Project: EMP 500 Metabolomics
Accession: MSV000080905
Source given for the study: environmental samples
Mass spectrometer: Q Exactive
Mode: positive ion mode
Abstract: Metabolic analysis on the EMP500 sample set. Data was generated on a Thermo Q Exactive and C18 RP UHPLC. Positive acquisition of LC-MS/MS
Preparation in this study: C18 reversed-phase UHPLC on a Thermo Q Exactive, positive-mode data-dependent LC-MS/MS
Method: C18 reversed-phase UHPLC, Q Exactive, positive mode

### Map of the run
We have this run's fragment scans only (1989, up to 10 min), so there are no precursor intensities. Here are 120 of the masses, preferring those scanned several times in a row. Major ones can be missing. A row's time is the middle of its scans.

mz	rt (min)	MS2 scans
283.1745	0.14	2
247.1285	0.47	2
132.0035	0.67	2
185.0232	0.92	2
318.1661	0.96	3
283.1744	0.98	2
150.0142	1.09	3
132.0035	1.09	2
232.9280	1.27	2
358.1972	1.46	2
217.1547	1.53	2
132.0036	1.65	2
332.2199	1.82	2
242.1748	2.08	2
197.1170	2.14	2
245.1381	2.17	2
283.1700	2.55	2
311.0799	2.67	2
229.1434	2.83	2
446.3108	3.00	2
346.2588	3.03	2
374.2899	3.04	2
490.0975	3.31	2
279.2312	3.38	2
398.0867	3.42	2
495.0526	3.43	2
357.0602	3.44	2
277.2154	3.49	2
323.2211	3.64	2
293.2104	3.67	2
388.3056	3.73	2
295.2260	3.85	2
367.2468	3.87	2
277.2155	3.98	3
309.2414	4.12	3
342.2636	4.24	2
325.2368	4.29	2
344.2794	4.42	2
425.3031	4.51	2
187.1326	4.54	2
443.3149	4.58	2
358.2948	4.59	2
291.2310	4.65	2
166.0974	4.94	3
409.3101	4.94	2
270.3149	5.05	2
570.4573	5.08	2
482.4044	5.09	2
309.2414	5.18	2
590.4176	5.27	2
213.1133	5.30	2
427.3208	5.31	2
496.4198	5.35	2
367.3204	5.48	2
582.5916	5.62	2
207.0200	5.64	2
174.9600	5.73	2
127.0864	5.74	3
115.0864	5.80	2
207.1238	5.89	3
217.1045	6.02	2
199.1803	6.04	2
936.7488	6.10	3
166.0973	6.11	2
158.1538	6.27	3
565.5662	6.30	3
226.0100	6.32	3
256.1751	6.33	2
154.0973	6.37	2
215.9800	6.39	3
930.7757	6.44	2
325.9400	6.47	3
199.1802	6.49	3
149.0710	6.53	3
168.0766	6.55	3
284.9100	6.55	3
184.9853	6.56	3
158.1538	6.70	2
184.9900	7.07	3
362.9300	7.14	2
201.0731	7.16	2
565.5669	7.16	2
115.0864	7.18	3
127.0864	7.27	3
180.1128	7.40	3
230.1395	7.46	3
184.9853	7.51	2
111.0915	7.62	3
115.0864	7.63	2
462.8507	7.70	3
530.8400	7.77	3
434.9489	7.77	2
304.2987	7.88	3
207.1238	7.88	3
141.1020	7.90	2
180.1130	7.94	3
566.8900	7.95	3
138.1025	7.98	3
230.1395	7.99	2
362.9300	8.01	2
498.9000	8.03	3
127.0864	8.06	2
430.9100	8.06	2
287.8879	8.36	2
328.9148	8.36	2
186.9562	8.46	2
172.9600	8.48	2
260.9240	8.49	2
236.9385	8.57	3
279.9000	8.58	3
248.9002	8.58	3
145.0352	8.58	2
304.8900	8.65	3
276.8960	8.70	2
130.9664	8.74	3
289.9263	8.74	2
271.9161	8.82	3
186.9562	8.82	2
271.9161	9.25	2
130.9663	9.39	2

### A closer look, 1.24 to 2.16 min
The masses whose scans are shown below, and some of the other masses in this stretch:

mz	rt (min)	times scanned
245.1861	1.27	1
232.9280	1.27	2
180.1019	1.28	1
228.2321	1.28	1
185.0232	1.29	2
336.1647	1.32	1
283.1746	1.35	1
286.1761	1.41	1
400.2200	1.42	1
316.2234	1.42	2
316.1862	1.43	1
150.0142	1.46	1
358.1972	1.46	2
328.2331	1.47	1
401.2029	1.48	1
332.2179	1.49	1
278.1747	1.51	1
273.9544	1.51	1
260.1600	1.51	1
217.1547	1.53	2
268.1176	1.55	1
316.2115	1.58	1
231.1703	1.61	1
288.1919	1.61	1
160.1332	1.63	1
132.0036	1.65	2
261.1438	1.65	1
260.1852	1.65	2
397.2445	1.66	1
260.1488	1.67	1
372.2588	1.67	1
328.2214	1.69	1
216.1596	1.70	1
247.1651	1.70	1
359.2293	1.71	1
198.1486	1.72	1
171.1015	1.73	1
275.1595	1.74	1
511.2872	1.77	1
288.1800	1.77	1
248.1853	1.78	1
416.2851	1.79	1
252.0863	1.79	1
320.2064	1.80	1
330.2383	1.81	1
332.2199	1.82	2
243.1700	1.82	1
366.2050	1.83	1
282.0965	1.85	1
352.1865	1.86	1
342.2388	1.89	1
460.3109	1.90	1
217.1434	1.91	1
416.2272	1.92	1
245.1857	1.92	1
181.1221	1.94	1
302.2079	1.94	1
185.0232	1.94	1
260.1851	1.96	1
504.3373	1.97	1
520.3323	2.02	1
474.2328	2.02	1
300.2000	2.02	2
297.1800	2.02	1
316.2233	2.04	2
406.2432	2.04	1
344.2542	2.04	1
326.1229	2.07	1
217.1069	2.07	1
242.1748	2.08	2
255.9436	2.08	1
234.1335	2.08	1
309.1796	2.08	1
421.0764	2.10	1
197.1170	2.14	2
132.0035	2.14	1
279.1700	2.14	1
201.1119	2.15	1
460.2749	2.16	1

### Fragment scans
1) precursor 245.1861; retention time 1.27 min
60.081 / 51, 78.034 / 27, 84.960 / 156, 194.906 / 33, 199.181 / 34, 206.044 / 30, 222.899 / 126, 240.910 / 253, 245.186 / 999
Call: Composition C12H25N2O3+; not identified further. This scan alone may not settle the call.

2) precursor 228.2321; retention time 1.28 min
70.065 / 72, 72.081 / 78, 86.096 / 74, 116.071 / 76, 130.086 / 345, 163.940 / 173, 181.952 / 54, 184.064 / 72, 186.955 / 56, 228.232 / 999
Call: Ion formula probably C14H30NO+. This scan alone may not settle the call.

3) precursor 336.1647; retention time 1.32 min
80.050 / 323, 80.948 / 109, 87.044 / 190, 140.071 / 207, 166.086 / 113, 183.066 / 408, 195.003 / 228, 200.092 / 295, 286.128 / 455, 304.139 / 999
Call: C14H26NO8+; most likely C14H25NO8 as [M+H]+. No structure assigned. Class: Organooxygen compounds.
Chance of each structure: 44% Acarviosin, COC1OC(C)C(NC2C=C(CO)C(O)C(O)C2O)C(O)C1O as [M+H]+ | 8% COC1OC(CCC2NC(CO)C(O)C(O)C2O)C(O)C(O)C1O as [M+H-H2O]+ | 6% COC1OC(C)C(O)C(NC2C=C(CO)C(O)C(O)C2O)C1O as [M+H]+ | 42% something else
Assigned peaks: m/z 80.050 C5H6N+ | m/z 87.044 C4H7O2+ | m/z 140.071 C7H10NO2+ | m/z 166.086 C9H12NO2+ | m/z 183.066 C9H11O4+ | m/z 200.092 C9H14NO4+ | m/z 286.128 C13H20NO6+ | m/z 304.139 C13H22NO7+ (loss of CH4O)

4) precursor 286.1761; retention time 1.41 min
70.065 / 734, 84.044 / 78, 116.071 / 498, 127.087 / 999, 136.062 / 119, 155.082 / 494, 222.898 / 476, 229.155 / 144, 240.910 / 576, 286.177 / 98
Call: C13H24N3O4+; most likely C13H23N3O4 as [M+H]+. No structure assigned.
Chance of each structure for C13H23N3O4 [M+H]+: 14% Gly-Pro-Ile, CCC(C)C(NC(=O)C1CCCN1C(=O)CN)C(=O)O | 10% Gly-Pro-Leu, CC(C)CC(NC(=O)C1CCCN1C(=O)CN)C(=O)O | 76% something else
Assigned peaks: m/z 70.065 C4H8N+ | m/z 84.044 C4H6NO+ | m/z 116.071 C5H10NO2+ | m/z 127.087 C6H11N2O+ | m/z 155.082 C7H11N2O2+ | m/z 229.155 C11H21N2O3+ (loss of C2H3NO) | m/z 286.177 C13H24N3O4+ (precursor)

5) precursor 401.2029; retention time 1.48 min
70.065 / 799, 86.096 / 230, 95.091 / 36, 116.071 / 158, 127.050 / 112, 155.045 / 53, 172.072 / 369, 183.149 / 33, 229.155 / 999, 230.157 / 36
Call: C17H29N4O7+; most likely C17H28N4O7 as [M+H]+. No structure assigned. Class: Polypeptides.
Chance of each structure for C17H28N4O7 [M+H]+: 9% CCC(C)C(NC(=O)C1CCCN1C(=O)CNC(=O)C(N)CC(=O)O)C(=O)O (in silico) | 4% CC(C)CC(NC(=O)C1CCCN1C(=O)CNC(=O)C(N)CC(=O)O)C(=O)O (in silico) | 87% something else
Assigned peaks: m/z 70.065 C4H8N+ | m/z 86.096 C5H12N+ | m/z 116.071 C5H10NO2+ | m/z 127.050 C5H7N2O2+ | m/z 155.045 C6H7N2O3+ | m/z 172.072 C6H10N3O3+ | m/z 229.155 C11H21N2O3+

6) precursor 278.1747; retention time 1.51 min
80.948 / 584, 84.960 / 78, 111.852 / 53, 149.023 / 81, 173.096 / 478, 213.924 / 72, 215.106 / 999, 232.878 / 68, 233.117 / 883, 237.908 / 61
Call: Composition C16H24NO3+; not identified further.
Assigned peaks: m/z 149.023 C8H5O3+ | m/z 173.096 C12H13O+ | m/z 215.106 C14H15O2+ | m/z 233.117 C14H17O3+ (loss of C2H7N)

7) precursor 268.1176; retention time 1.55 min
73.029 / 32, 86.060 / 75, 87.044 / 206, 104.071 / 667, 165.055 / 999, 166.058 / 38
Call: Composition C13H18NO5+; not identified further. Class: Carboxylic acids and derivatives.
Assigned peaks: m/z 86.060 C4H8NO+ | m/z 87.044 C4H7O2+ | m/z 104.071 C4H10NO2+ | m/z 165.055 C9H9O3+

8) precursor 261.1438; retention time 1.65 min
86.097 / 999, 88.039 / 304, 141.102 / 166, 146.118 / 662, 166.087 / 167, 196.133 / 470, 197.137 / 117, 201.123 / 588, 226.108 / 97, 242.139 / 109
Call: C11H21N2O5+; most likely C11H20N2O5 as [M+H]+. No structure assigned. Class: Carboxylic acids and derivatives.
Chance of each structure for C11H20N2O5 [M+H]+: 7% CCC(C)C(NC(=O)C(N)CC(=O)O)C(=O)OC | 4% COC(=O)C(CC(C)C)NC(=O)C(N)CC(=O)O | 89% something else
Assigned peaks: m/z 86.097 C5H12N+ | m/z 88.039 C3H6NO2+ | m/z 141.102 C7H13N2O+ | m/z 146.118 C7H16NO2+ | m/z 166.087 C9H12NO2+ | m/z 201.123 C9H17N2O3+ (loss of C2H4O2) | m/z 226.108 C11H16NO4+ (loss of H2O + NH3)

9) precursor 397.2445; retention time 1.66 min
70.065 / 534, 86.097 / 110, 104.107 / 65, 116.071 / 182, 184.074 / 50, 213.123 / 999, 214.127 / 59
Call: C19H33N4O5+; most likely C19H32N4O5 as [M+H]+. No structure assigned. Class: Polypeptides.
Chance of each structure for C19H32N4O5 [M+H]+: 9% CC(C)CC(NC(=O)C(C)N)C(=O)N1CCCC1C(=O)N1CCCC1C(=O)O (in silico) | 7% CCC(C)C(NC(=O)C(C)N)C(=O)N1CCCC1C(=O)N1CCCC1C(=O)O (in silico) | 3% CC(C)CC(N)C(=O)NC(C)C(=O)N1CCCC1C(=O)N1CCCC1C(=O)O (in silico) | 81% something else
Assigned peaks: m/z 70.065 C4H8N+ | m/z 86.097 C5H12N+ | m/z 104.107 C5H14NO+ | m/z 116.071 C5H10NO2+ | m/z 213.123 C10H17N2O3+

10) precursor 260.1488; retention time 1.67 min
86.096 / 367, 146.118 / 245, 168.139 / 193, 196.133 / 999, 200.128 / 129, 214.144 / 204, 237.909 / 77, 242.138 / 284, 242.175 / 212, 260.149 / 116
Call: C12H22NO5+; most likely C12H21NO5 as [M+H]+. No structure assigned.
Assigned peaks: m/z 86.096 C5H12N+ | m/z 146.118 C7H16NO2+ | m/z 168.139 C10H18NO+ (loss of C2H4O4) | m/z 196.133 C11H18NO2+ (loss of CH2O2 + H2O) | m/z 200.128 C10H18NO3+ (loss of C2H4O2) | m/z 214.144 C11H20NO3+ (loss of CH2O2) | m/z 242.138 C12H20NO4+ (loss of H2O) | m/z 260.149 C12H22NO5+ (precursor)

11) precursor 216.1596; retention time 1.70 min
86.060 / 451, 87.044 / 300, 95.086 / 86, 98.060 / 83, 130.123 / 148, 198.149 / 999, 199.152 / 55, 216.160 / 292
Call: Composition C11H22NO3+; not identified further. Class: Carboxylic acids and derivatives.
Assigned peaks: m/z 86.060 C4H8NO+ | m/z 87.044 C4H7O2+ | m/z 95.086 C7H11+ | m/z 98.060 C5H8NO+ | m/z 130.123 C7H16NO+ (loss of C4H6O2) | m/z 198.149 C11H20NO2+ (loss of H2O) | m/z 216.160 C11H22NO3+ (precursor)

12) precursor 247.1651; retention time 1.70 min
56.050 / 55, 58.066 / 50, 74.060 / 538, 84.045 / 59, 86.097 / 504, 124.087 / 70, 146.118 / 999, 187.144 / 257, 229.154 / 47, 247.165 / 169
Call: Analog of Thr-Ile (CCC(C)C(NC(=O)C(N)C(C)O)C(=O)O); mass difference +14.0157, +CH2. Formula C11H22N2O4, [M+H]+. Most simply one more CH2 (methylated form or homolog), position undetermined. The scaffold is a hypothesis.
Assigned peaks: m/z 56.050 C3H6N+ | m/z 58.066 C3H8N+ | m/z 74.060 C3H8NO+ | m/z 84.045 C4H6NO+ | m/z 86.097 C5H12N+ | m/z 146.118 C7H16NO2+ | m/z 187.144 C9H19N2O2+ (loss of C2H4O2) | m/z 229.154 C11H21N2O3+ (loss of H2O) | m/z 247.165 C11H23N2O4+ (precursor)

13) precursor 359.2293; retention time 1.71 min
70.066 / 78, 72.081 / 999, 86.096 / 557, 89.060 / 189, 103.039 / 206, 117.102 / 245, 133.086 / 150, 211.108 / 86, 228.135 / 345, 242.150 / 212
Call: C16H31N4O5+; most likely C16H30N4O5 as [M+H]+. No structure assigned.
Chance of each structure for C16H30N4O5 [M+H]+: 15% Val-Gln-Ile, CCC(C)C(NC(=O)C(CCC(N)=O)NC(=O)C(N)C(C)C)C(=O)O | 13% Val-Gln-Leu, CC(C)CC(NC(=O)C(CCC(N)=O)NC(=O)C(N)C(C)C)C(=O)O | 72% something else
Assigned peaks: m/z 70.066 C4H8N+ | m/z 72.081 C4H10N+ | m/z 86.096 C5H12N+ | m/z 89.060 C4H9O2+ | m/z 103.039 C4H7O3+ | m/z 117.102 C5H13N2O+ | m/z 133.086 C6H13O3+ | m/z 211.108 C10H15N2O3+ | m/z 228.135 C10H18N3O3+ | m/z 242.150 C11H20N3O3+

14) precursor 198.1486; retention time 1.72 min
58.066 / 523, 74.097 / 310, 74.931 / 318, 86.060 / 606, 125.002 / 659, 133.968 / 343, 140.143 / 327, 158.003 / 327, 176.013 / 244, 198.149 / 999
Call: C11H20NO2+; most likely C11H19NO2 as [M+H]+. No structure assigned.

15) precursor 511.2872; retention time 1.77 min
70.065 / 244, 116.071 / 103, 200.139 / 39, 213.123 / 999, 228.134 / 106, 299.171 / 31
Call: C23H39N6O7+; most likely C23H38N6O7 as [M+H]+. No structure assigned. Class: Polypeptides.
Assigned peaks: m/z 70.065 C4H8N+ | m/z 116.071 C5H10NO2+ | m/z 213.123 C10H17N2O3+ | m/z 228.134 C10H18N3O3+

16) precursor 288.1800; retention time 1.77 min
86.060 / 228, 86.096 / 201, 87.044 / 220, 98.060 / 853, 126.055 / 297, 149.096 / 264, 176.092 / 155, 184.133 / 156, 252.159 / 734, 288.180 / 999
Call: C14H26NO5+; most likely C14H25NO5 as [M+H]+. No structure assigned.
Assigned peaks: m/z 86.060 C4H8NO+ | m/z 86.096 C5H12N+ | m/z 87.044 C4H7O2+ | m/z 98.060 C5H8NO+ | m/z 126.055 C6H8NO2+ | m/z 149.096 C10H13O+ | m/z 176.092 C7H14NO4+ | m/z 184.133 C10H18NO2+ | m/z 252.159 C14H22NO3+ (loss of 2 H2O) | m/z 288.180 C14H26NO5+ (precursor)

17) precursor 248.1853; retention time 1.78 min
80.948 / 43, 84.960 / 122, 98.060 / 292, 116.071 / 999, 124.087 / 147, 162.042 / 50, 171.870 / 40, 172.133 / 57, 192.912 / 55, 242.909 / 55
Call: C12H26NO4+; most likely C12H25NO4 as [M+H]+. No structure assigned.
Assigned peaks: m/z 98.060 C5H8NO+ | m/z 116.071 C5H10NO2+ | m/z 172.133 C9H18NO2+ (loss of C3H8O2)

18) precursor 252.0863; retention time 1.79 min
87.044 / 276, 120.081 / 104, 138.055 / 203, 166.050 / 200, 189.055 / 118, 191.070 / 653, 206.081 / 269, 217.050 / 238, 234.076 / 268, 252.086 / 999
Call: C12H14NO5+; most likely C12H13NO5 as [M+H]+. No structure assigned.
Assigned peaks: m/z 87.044 C4H7O2+ | m/z 120.081 C8H10N+ | m/z 138.055 C7H8NO2+ | m/z 166.050 C8H8NO3+ (loss of C4H6O2) | m/z 189.055 C11H9O3+ (loss of CH5NO2) | m/z 191.070 C11H11O3+ (loss of CH3NO2) | m/z 206.081 C11H12NO3+ (loss of CH2O2) | m/z 217.050 C12H9O4+ (loss of H2O + NH3) | m/z 234.076 C12H12NO4+ (loss of H2O) | m/z 252.086 C12H14NO5+ (precursor)

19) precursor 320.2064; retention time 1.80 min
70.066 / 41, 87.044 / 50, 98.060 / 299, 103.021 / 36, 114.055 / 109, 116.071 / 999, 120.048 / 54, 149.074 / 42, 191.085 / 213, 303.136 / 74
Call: Ion formula probably C15H30NO6+. This ion alone may not settle the call.
Assigned peaks: m/z 70.066 C4H8N+ | m/z 87.044 C4H7O2+ | m/z 98.060 C5H8NO+ | m/z 114.055 C5H8NO2+ | m/z 116.071 C5H10NO2+

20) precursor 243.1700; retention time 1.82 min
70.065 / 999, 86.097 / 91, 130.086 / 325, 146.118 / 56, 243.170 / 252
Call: C12H23N2O3+; most likely C12H22N2O3 as [M+H]+. No structure assigned. Class: Carboxylic acids and derivatives.
Assigned peaks: m/z 70.065 C4H8N+ | m/z 86.097 C5H12N+ | m/z 130.086 C6H12NO2+ | m/z 146.118 C7H16NO2+ (loss of C5H7NO) | m/z 243.170 C12H23N2O3+ (precursor)

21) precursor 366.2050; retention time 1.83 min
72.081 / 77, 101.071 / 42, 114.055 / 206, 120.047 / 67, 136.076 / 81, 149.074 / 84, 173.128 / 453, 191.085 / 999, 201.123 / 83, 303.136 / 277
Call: Small ions: 114.055 C5H8NO2+, 72.081 C4H10N+. Tentative formulas, best first: C15H32N3O5S+, score 0.27.

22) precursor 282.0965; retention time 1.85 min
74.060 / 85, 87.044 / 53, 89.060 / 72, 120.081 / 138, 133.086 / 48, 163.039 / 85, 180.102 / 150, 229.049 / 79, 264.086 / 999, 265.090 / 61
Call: Ion formula probably C13H16NO6+.
Assigned peaks: m/z 74.060 C3H8NO+ | m/z 87.044 C4H7O2+ | m/z 89.060 C4H9O2+ | m/z 120.081 C8H10N+ | m/z 163.039 C9H7O3+ | m/z 180.102 C10H14NO2+ | m/z 229.049 C13H9O4+ (loss of 2 H2O + NH3) | m/z 264.086 C13H14NO5+ (loss of H2O)

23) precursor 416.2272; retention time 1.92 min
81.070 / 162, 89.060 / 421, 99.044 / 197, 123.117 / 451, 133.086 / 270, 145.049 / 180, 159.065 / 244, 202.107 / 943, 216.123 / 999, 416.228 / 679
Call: C20H34NO8+; most likely C20H33NO8 as [M+H]+. No structure assigned.
Assigned peaks: m/z 81.070 C6H9+ | m/z 89.060 C4H9O2+ | m/z 99.044 C5H7O2+ | m/z 123.117 C9H15+ | m/z 133.086 C6H13O3+ | m/z 145.049 C6H9O4+ | m/z 159.065 C7H11O4+ | m/z 202.107 C9H16NO4+ | m/z 216.123 C10H18NO4+ | m/z 416.228 C20H34NO8+ (precursor)

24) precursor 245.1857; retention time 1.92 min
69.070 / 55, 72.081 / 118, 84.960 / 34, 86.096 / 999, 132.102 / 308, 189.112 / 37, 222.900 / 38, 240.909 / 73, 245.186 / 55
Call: Putatively H-Leu-Ile-OH (C12H24N2O3, [M+H]+): CCC(C)C(NC(=O)C(N)CC(C)C)C(=O)O No standard was run, so an isomer is possible.
Assigned peaks: m/z 69.070 C5H9+ | m/z 72.081 C4H10N+ | m/z 86.096 C5H12N+ | m/z 132.102 C6H14NO2+ | m/z 245.186 C12H25N2O3+ (precursor)

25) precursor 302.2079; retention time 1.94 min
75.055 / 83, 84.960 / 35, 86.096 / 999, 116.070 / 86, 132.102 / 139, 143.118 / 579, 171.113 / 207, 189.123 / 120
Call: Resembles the [M+H]+ spectrum of Leucylvaline (CC(C)CC(N)C(=O)NC(C(=O)O)C(C)C, m/z 231.1703); the precursor differs by +C3H5NO. So [M+H]+ of C14H27N3O4. The formula is firmer than the structure.
Assigned peaks: m/z 86.096 C5H12N+ | m/z 116.070 C5H10NO2+ | m/z 132.102 C6H14NO2+ | m/z 143.118 C7H15N2O+ | m/z 189.123 C8H17N2O3+

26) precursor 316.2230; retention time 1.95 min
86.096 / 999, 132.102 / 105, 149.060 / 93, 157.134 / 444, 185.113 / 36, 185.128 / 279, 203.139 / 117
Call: C15H30N3O4+; most likely C15H29N3O4 as [M+H]+. No structure assigned.
Chance of each structure for C15H29N3O4 [M+H]+: 13% Leu-Ala-Leu, CC(C)CC(N)C(=O)NC(C)C(=O)NC(CC(C)C)C(=O)O | 87% something else
Assigned peaks: m/z 86.096 C5H12N+ | m/z 132.102 C6H14NO2+ | m/z 149.060 C9H9O2+ | m/z 157.134 C8H17N2O+ | m/z 185.128 C9H17N2O2+ | m/z 203.139 C9H19N2O3+

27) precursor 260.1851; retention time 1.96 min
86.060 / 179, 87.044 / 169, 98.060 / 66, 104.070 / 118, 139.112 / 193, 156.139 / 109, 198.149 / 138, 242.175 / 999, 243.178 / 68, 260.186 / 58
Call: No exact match. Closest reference: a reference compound, CCCCCC(O)C=CCNCCCC(=O)O ([M+H]+ 244.1907), shifted by +15.9949 (+O). Ion C13H26NO4+, neutral C13H25NO4. Suggests an extra oxygen (hydroxylated or oxidized form). The formula is firmer than the structure.
Assigned peaks: m/z 86.060 C4H8NO+ | m/z 87.044 C4H7O2+ | m/z 98.060 C5H8NO+ | m/z 104.070 C4H10NO2+ | m/z 139.112 C9H15O+ | m/z 156.139 C9H18NO+ | m/z 242.175 C13H24NO3+ (loss of H2O) | m/z 260.186 C13H26NO4+ (precursor)

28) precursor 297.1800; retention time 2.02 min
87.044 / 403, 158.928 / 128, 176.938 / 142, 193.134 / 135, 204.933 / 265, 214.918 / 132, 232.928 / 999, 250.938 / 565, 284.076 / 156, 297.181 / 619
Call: Reads as inorganic or metal-containing ion.

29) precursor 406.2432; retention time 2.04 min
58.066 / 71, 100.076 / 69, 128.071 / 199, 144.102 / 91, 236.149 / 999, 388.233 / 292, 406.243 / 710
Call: C19H36NO8+; most likely C19H35NO8 as [M+H]+. No structure assigned.
Assigned peaks: m/z 58.066 C3H8N+ | m/z 100.076 C5H10NO+ | m/z 128.071 C6H10NO2+ | m/z 144.102 C7H14NO2+ | m/z 236.149 C10H22NO5+ | m/z 388.233 C19H34NO7+ (loss of H2O) | m/z 406.243 C19H36NO8+ (precursor)

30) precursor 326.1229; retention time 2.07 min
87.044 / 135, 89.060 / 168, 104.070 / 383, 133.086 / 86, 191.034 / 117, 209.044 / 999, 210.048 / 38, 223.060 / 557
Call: Ion formula probably C15H20NO7+.
Assigned peaks: m/z 87.044 C4H7O2+ | m/z 89.060 C4H9O2+ | m/z 133.086 C6H13O3+ | m/z 191.034 C10H7O4+ | m/z 209.044 C10H9O5+ | m/z 223.060 C11H11O5+

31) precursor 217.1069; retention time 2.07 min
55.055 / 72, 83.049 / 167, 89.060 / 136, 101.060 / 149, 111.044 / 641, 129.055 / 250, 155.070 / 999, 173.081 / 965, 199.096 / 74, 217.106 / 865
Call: Composition C10H17O5+; not identified further.
Assigned peaks: m/z 55.055 C4H7+ | m/z 83.049 C5H7O+ | m/z 89.060 C4H9O2+ | m/z 101.060 C5H9O2+ | m/z 111.044 C6H7O2+ | m/z 129.055 C6H9O3+ (loss of C4H8O2) | m/z 155.070 C8H11O3+ (loss of C2H6O2) | m/z 173.081 C8H13O4+ (loss of C2H4O) | m/z 199.096 C10H15O4+ (loss of H2O) | m/z 217.106 C10H17O5+ (precursor)

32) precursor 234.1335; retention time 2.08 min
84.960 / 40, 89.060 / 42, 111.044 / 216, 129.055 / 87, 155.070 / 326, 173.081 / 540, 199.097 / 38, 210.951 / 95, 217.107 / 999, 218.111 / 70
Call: Composition C10H20NO5+; not identified further.
Assigned peaks: m/z 89.060 C4H9O2+ | m/z 111.044 C6H7O2+ | m/z 129.055 C6H9O3+ | m/z 155.070 C8H11O3+ | m/z 173.081 C8H13O4+ (loss of C2H7NO) | m/z 217.107 C10H17O5+ (loss of NH3)

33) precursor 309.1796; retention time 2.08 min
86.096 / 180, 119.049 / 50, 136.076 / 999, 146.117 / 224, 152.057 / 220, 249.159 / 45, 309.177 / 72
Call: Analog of H-Tyr-Leu-OH (CC(C)CC(NC(=O)C(N)Cc1ccc(O)cc1)C(=O)O); mass difference +14.0157, +CH2. Likely C16H24N2O4, observed as [M+H]+. Suggests one more CH2 (methylated form or homolog). Treat the relationship as a lead only.
Assigned peaks: m/z 86.096 C5H12N+ | m/z 119.049 C8H7O+ | m/z 136.076 C8H10NO+ | m/z 146.117 C7H16NO2+ | m/z 249.159 C14H21N2O2+ (loss of C2H4O2)

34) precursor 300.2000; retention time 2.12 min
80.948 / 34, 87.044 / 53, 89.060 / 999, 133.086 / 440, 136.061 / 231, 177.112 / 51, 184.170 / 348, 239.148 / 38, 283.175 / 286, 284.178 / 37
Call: Composition C12H30NO7+; not identified further. Class: Organooxygen compounds.
Assigned peaks: m/z 87.044 C4H7O2+ | m/z 89.060 C4H9O2+ | m/z 133.086 C6H13O3+ | m/z 184.170 C11H22NO+ | m/z 283.175 C12H27O7+ (loss of NH3)

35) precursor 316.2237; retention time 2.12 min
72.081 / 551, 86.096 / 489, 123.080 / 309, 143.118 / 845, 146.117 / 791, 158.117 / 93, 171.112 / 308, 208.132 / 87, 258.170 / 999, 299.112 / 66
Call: C15H30N3O4+; most likely C15H29N3O4 as [M+H]+. No structure assigned. This scan alone may not settle the call.
Assigned peaks: m/z 72.081 C4H10N+ | m/z 86.096 C5H12N+ | m/z 123.080 C8H11O+ | m/z 143.118 C7H15N2O+ | m/z 146.117 C7H16NO2+ | m/z 158.117 C8H16NO2+ | m/z 171.112 C8H15N2O2+ | m/z 208.132 C12H18NO2+ | m/z 258.170 C13H24NO4+ (loss of C2H6N2)

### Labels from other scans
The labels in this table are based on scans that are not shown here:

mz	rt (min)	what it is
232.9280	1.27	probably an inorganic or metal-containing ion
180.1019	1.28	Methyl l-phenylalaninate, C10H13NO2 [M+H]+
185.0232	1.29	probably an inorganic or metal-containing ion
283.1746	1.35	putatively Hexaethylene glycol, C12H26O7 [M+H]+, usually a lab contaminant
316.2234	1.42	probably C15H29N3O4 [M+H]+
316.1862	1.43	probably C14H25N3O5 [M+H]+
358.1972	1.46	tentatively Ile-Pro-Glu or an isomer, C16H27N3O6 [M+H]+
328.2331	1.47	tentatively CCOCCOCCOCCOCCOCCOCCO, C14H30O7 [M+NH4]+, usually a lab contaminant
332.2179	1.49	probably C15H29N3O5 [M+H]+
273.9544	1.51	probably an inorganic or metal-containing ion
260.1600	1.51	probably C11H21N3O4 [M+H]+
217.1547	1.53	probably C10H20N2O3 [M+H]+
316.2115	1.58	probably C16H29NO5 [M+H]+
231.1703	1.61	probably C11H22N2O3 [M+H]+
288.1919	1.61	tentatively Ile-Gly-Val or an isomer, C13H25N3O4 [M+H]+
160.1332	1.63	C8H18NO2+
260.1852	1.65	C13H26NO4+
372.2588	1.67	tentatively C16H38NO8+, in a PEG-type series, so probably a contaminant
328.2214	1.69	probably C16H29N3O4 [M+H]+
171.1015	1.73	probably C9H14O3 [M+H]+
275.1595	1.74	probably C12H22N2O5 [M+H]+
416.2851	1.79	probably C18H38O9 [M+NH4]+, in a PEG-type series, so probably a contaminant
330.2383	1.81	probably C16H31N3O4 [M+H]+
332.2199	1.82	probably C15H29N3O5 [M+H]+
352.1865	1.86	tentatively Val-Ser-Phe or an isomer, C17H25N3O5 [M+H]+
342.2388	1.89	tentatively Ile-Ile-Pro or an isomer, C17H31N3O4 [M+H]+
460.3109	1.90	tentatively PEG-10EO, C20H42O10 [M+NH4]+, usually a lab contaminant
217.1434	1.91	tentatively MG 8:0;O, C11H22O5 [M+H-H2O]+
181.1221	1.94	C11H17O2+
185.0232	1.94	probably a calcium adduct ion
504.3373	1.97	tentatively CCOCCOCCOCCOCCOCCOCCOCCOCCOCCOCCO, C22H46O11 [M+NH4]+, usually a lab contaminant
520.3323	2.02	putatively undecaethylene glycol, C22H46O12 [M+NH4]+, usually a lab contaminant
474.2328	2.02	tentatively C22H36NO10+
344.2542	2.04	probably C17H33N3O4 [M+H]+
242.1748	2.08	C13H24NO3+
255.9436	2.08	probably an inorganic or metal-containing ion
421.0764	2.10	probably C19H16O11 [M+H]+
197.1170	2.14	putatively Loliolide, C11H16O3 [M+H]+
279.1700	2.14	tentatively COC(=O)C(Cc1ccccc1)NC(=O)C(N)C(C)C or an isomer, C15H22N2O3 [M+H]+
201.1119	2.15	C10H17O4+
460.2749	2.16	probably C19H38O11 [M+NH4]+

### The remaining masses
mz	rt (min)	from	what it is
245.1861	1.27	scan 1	probably C12H25N2O3+
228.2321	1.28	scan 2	tentatively C14H30NO+
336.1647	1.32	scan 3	probably C14H25NO8 [M+H]+
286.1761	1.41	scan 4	probably C13H23N3O4 [M+H]+
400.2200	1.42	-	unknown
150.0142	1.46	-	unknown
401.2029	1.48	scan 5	probably C17H28N4O7 [M+H]+
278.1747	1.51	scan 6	C16H24NO3+
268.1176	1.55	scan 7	C13H18NO5+
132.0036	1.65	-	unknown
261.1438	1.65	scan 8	probably C11H20N2O5 [M+H]+
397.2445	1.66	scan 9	probably C19H32N4O5 [M+H]+
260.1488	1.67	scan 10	probably C12H21NO5 [M+H]+
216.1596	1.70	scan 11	C11H22NO3+
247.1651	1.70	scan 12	probably C11H22N2O4 [M+H]+
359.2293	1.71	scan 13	probably C16H30N4O5 [M+H]+
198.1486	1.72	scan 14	probably C11H19NO2 [M+H]+
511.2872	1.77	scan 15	probably C23H38N6O7 [M+H]+
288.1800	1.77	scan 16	probably C14H25NO5 [M+H]+
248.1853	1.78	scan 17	probably C12H25NO4 [M+H]+
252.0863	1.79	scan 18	probably C12H13NO5 [M+H]+
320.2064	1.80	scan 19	tentatively C15H30NO6+
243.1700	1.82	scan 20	probably C12H22N2O3 [M+H]+
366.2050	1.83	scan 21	unknown
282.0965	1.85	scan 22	tentatively C13H16NO6+
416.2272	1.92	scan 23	probably C20H33NO8 [M+H]+
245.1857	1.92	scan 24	putatively H-Leu-Ile-OH or an isomer, C12H24N2O3 [M+H]+
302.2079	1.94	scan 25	probably C14H27N3O4 [M+H]+
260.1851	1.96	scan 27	probably C13H25NO4 [M+H]+
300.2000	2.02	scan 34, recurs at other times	C12H30NO7+ (perhaps background, or a peak's tail)
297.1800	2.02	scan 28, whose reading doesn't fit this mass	unknown
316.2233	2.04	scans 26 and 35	probably C15H29N3O4 [M+H]+
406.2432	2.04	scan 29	probably C19H35NO8 [M+H]+
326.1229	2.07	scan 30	tentatively C15H20NO7+
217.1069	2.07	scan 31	C10H17O5+
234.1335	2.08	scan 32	C10H20NO5+
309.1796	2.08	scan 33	probably C16H24N2O4 [M+H]+
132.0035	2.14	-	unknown